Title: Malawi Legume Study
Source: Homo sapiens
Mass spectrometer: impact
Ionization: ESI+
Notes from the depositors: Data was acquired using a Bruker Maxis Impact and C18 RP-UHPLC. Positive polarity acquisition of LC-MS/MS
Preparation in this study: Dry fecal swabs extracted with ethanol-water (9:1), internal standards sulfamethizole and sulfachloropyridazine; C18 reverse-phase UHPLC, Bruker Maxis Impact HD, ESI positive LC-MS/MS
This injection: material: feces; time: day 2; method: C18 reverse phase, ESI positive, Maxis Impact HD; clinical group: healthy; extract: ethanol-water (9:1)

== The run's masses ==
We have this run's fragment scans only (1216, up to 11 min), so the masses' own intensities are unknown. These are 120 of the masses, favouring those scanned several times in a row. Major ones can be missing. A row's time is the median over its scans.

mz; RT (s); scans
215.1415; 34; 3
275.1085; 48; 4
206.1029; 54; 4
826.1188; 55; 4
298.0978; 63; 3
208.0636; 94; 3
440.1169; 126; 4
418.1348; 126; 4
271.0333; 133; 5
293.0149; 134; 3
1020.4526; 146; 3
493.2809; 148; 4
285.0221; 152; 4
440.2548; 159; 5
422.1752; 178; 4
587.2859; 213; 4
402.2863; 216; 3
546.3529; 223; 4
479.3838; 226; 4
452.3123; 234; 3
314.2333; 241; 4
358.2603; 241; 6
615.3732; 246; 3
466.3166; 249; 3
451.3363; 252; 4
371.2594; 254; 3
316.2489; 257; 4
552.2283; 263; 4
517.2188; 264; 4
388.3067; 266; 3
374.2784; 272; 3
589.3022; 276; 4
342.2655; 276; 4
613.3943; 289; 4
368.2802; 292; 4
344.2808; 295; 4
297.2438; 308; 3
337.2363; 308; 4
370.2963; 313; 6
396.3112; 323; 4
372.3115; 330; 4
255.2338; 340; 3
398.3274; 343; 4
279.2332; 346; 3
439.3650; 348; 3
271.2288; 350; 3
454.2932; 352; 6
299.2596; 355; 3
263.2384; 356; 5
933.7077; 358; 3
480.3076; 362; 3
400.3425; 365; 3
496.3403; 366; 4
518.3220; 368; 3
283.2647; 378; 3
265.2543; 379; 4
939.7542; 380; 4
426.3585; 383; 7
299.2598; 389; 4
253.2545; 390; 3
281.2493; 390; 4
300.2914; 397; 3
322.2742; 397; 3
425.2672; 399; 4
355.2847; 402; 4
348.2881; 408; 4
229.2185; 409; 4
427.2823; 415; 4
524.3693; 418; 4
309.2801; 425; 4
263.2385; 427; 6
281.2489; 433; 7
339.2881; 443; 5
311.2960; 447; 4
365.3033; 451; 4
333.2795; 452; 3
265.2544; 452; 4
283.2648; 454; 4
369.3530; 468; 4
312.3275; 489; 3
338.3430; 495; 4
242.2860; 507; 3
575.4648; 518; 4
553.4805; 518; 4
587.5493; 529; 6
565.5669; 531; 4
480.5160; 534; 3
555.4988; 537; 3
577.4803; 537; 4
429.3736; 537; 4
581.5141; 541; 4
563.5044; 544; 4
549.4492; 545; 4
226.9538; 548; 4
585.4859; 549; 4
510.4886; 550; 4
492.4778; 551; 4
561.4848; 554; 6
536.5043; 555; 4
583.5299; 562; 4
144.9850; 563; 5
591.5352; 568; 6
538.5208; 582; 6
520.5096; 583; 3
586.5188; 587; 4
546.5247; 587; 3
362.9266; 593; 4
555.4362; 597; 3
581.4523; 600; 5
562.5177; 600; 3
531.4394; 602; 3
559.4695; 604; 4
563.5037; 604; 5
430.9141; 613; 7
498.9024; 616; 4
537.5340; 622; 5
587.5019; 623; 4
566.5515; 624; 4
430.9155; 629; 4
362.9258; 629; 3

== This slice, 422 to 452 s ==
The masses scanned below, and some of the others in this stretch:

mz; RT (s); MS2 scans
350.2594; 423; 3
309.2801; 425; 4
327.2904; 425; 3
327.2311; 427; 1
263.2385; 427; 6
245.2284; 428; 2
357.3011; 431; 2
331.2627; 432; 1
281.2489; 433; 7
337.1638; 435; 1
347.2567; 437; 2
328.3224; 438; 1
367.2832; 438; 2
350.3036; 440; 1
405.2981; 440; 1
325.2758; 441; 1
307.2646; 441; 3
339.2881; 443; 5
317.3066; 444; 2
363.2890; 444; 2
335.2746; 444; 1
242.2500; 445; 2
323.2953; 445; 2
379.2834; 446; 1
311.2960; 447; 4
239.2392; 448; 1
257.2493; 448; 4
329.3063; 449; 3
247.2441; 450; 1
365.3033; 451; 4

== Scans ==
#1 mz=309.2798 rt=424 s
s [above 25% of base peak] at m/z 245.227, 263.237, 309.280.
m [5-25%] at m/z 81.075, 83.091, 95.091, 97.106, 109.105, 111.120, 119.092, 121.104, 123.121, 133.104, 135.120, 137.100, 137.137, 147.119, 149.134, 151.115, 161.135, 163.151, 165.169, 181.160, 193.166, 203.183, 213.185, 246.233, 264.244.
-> Ion formula C20H37O2+; adduct and structure open. This scan alone may not settle the call.

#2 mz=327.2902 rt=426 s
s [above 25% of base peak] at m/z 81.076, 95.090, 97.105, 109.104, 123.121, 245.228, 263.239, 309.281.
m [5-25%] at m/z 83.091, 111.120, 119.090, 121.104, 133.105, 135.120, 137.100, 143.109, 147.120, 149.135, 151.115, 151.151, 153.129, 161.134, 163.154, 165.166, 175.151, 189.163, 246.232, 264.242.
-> Ion formula C20H39O3+; adduct and structure open. Another ion of the same compound would help confirm this. Much of the strong signal is not assigned to this ion.

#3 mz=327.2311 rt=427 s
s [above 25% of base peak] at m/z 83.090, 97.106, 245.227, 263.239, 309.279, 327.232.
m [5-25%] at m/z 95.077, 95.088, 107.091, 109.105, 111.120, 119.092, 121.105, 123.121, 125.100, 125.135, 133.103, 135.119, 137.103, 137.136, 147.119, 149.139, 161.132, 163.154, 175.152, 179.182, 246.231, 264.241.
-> Best ion formula, uncertain: C20H32NaO2+. This scan alone may not settle the call. Much of the strong signal is not assigned to this ion.

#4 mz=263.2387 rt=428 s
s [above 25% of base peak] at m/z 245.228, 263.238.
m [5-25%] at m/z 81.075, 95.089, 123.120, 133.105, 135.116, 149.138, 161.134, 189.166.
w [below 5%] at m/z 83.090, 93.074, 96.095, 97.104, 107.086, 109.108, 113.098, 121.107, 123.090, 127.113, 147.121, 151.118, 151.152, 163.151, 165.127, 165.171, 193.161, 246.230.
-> Ion formula C18H31O+; adduct and structure open.

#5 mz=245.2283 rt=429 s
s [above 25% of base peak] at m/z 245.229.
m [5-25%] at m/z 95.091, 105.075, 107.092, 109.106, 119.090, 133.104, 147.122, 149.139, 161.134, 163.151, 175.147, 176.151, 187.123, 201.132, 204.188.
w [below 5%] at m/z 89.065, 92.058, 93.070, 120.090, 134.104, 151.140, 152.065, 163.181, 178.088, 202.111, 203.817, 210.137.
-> Best ion formula, uncertain: C18H29+. This scan alone may not settle the call.

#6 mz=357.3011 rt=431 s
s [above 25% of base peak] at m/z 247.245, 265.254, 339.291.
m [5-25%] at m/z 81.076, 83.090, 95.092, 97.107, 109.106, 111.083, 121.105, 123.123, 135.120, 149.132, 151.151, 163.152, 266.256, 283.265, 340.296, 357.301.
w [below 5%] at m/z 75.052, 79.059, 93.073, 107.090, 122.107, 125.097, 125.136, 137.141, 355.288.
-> A weak lead: MG 18:1, C21H40O4, [M+H]+. This scan alone may not settle the call.
Assigned peaks:
  357.301: C21H41O4+ (precursor)
  339.291: C21H39O3+
  283.265: C18H35O2+
  265.254: C18H33O+
  247.245: C18H31+
  149.132: C11H17+

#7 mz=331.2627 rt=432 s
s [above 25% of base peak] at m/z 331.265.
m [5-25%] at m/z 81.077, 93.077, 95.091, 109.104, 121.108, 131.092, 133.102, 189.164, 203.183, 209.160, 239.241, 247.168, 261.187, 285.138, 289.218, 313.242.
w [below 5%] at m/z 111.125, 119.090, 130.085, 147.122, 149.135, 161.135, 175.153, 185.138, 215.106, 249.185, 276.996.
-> Ion formula C22H35O2+; adduct and structure open. This scan alone may not settle the call.

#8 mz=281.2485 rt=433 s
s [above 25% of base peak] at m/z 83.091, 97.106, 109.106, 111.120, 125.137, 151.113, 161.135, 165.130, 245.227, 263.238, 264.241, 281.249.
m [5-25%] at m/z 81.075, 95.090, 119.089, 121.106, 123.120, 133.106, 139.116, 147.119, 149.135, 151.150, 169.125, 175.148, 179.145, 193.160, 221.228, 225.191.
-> Ion formula C18H33O2+; adduct and structure open. This scan alone may not settle the call. Much of the strong signal is not assigned to this ion.

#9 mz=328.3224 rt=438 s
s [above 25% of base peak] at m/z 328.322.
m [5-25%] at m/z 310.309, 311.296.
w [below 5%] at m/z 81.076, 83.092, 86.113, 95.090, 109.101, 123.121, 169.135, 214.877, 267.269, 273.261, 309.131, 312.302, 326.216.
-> Ion formula C20H42NO2+; adduct and structure open. This scan alone may not settle the call.
Assigned peaks:
  328.322: C20H42NO2+ (precursor)
  311.296: C20H39O2+
  267.269: C18H35O+
  109.101: C8H13+

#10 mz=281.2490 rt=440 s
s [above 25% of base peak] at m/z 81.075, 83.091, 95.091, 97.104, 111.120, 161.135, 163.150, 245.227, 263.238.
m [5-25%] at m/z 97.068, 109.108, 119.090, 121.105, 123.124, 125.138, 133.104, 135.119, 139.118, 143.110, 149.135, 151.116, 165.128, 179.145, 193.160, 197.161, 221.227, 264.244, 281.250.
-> Ion formula C18H33O2+; adduct and structure open. This scan alone may not settle the call. Much of the strong signal is not assigned to this ion.

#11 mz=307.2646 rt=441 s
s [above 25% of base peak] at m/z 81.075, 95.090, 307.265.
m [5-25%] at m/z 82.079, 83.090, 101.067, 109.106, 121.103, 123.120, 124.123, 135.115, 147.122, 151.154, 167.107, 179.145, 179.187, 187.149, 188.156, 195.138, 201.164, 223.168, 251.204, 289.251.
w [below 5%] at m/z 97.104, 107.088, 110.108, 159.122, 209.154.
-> Ion formula C20H35O2+; adduct and structure open. This scan alone may not settle the call. Much of the strong signal is not assigned to this ion.

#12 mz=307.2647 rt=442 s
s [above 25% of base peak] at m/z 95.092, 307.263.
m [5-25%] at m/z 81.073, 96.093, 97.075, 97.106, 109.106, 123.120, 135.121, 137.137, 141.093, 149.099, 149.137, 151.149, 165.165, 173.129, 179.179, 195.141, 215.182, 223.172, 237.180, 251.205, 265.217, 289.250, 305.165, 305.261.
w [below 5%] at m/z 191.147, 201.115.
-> Ion formula C20H35O2+; adduct and structure open.

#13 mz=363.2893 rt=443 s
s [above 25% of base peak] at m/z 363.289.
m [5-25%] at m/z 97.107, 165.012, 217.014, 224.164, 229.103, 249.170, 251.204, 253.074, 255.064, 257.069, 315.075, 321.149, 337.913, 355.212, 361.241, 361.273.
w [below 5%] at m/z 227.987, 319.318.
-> Ion formula C21H40NaO3+; adduct and structure open. Another ion of the same compound would help confirm this.

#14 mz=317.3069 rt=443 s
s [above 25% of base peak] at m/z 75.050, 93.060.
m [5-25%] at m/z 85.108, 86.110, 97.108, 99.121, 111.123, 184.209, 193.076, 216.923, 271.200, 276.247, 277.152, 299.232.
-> Ion formula C19H41O3+; adduct and structure open. This scan alone may not settle the call. Much of the strong signal is not assigned to this ion.

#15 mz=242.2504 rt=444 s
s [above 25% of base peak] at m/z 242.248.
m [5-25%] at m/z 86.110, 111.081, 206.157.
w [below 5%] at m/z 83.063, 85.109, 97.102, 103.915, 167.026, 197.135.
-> Best ion formula, uncertain: C15H32NO+. This scan alone may not settle the call.

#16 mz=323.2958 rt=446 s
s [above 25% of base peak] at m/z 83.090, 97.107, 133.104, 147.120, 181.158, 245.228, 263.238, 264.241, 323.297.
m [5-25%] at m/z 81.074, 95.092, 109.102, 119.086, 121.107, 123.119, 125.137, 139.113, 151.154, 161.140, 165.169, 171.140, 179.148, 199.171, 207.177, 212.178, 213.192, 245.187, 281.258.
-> Probably FA 18:2 ester of propanol, C21H38O2, as [M+H]+.

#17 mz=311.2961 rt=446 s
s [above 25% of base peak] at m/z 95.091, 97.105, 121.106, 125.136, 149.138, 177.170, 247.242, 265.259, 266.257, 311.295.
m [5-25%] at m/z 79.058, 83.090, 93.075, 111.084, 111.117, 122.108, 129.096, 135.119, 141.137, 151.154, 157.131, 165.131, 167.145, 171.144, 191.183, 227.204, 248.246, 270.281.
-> Ion formula C20H39O2+; adduct and structure open. Much of the strong signal is not assigned to this ion.

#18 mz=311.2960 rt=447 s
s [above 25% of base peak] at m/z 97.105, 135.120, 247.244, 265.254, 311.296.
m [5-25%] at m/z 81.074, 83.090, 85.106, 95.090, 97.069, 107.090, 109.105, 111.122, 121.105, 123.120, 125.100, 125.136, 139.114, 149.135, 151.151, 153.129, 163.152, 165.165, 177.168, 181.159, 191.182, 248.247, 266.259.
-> Ion formula C20H39O2+; adduct and structure open. This scan alone may not settle the call.

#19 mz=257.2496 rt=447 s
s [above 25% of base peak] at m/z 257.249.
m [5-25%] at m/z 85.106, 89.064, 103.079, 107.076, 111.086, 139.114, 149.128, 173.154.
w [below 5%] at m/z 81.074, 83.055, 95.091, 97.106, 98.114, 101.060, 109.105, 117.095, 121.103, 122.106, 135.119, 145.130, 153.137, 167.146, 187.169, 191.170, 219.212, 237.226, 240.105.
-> Ion formula C16H33O2+; adduct and structure open. This scan alone may not settle the call.

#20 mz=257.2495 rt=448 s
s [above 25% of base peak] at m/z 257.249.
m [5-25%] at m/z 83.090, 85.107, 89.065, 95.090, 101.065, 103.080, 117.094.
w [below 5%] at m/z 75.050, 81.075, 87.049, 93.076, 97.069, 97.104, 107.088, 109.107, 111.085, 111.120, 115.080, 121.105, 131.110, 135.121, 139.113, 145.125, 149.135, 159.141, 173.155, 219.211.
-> Ion formula C16H33O2+; adduct and structure open. This scan alone may not settle the call.

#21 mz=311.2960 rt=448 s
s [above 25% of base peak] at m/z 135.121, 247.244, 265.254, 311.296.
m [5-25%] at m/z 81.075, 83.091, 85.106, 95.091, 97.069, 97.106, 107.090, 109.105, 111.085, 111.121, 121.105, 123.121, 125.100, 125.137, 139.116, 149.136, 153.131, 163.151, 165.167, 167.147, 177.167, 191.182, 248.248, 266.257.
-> A weak lead: FA 18:1 ethyl ester, C20H38O2, [M+H]+.

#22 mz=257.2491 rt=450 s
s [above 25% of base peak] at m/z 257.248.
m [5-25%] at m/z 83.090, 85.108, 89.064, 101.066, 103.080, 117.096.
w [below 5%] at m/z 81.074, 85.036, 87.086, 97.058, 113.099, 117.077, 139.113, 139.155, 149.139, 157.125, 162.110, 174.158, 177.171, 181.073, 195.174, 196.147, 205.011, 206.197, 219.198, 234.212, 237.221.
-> Ion formula C16H33O2+; adduct and structure open. This scan alone may not settle the call.

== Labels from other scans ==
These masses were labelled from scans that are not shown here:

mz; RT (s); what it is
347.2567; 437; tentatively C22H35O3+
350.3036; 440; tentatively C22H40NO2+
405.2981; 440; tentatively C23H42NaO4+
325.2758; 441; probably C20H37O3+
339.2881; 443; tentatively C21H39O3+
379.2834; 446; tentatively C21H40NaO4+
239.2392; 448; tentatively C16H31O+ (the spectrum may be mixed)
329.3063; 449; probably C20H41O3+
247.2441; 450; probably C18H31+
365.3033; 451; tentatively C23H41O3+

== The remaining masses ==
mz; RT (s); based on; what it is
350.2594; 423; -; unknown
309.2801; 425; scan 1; probably C20H37O2+
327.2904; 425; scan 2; probably C20H39O3+ (the spectrum may be mixed)
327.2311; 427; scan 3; tentatively C20H32NaO2+ (the spectrum may be mixed)
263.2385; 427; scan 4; probably C18H31O+
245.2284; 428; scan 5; tentatively C18H29+
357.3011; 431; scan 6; tentatively MG 18:1, C21H40O4 [M+H]+
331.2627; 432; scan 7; probably C22H35O2+
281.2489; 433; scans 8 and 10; probably C18H33O2+ (the spectrum may be mixed)
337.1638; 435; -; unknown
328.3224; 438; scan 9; probably C20H42NO2+
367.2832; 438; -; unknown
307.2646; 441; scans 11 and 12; probably C20H35O2+ (the spectrum may be mixed)
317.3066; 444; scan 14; probably C19H41O3+ (the spectrum may be mixed)
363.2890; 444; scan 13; probably C21H40NaO3+
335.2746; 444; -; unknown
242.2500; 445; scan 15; tentatively C15H32NO+
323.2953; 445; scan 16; likely FA 18:2 ester of propanol, C21H38O2 [M+H]+
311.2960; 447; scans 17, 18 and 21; tentatively FA 18:1 ethyl ester, C20H38O2 [M+H]+
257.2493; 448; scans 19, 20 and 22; probably C16H33O2+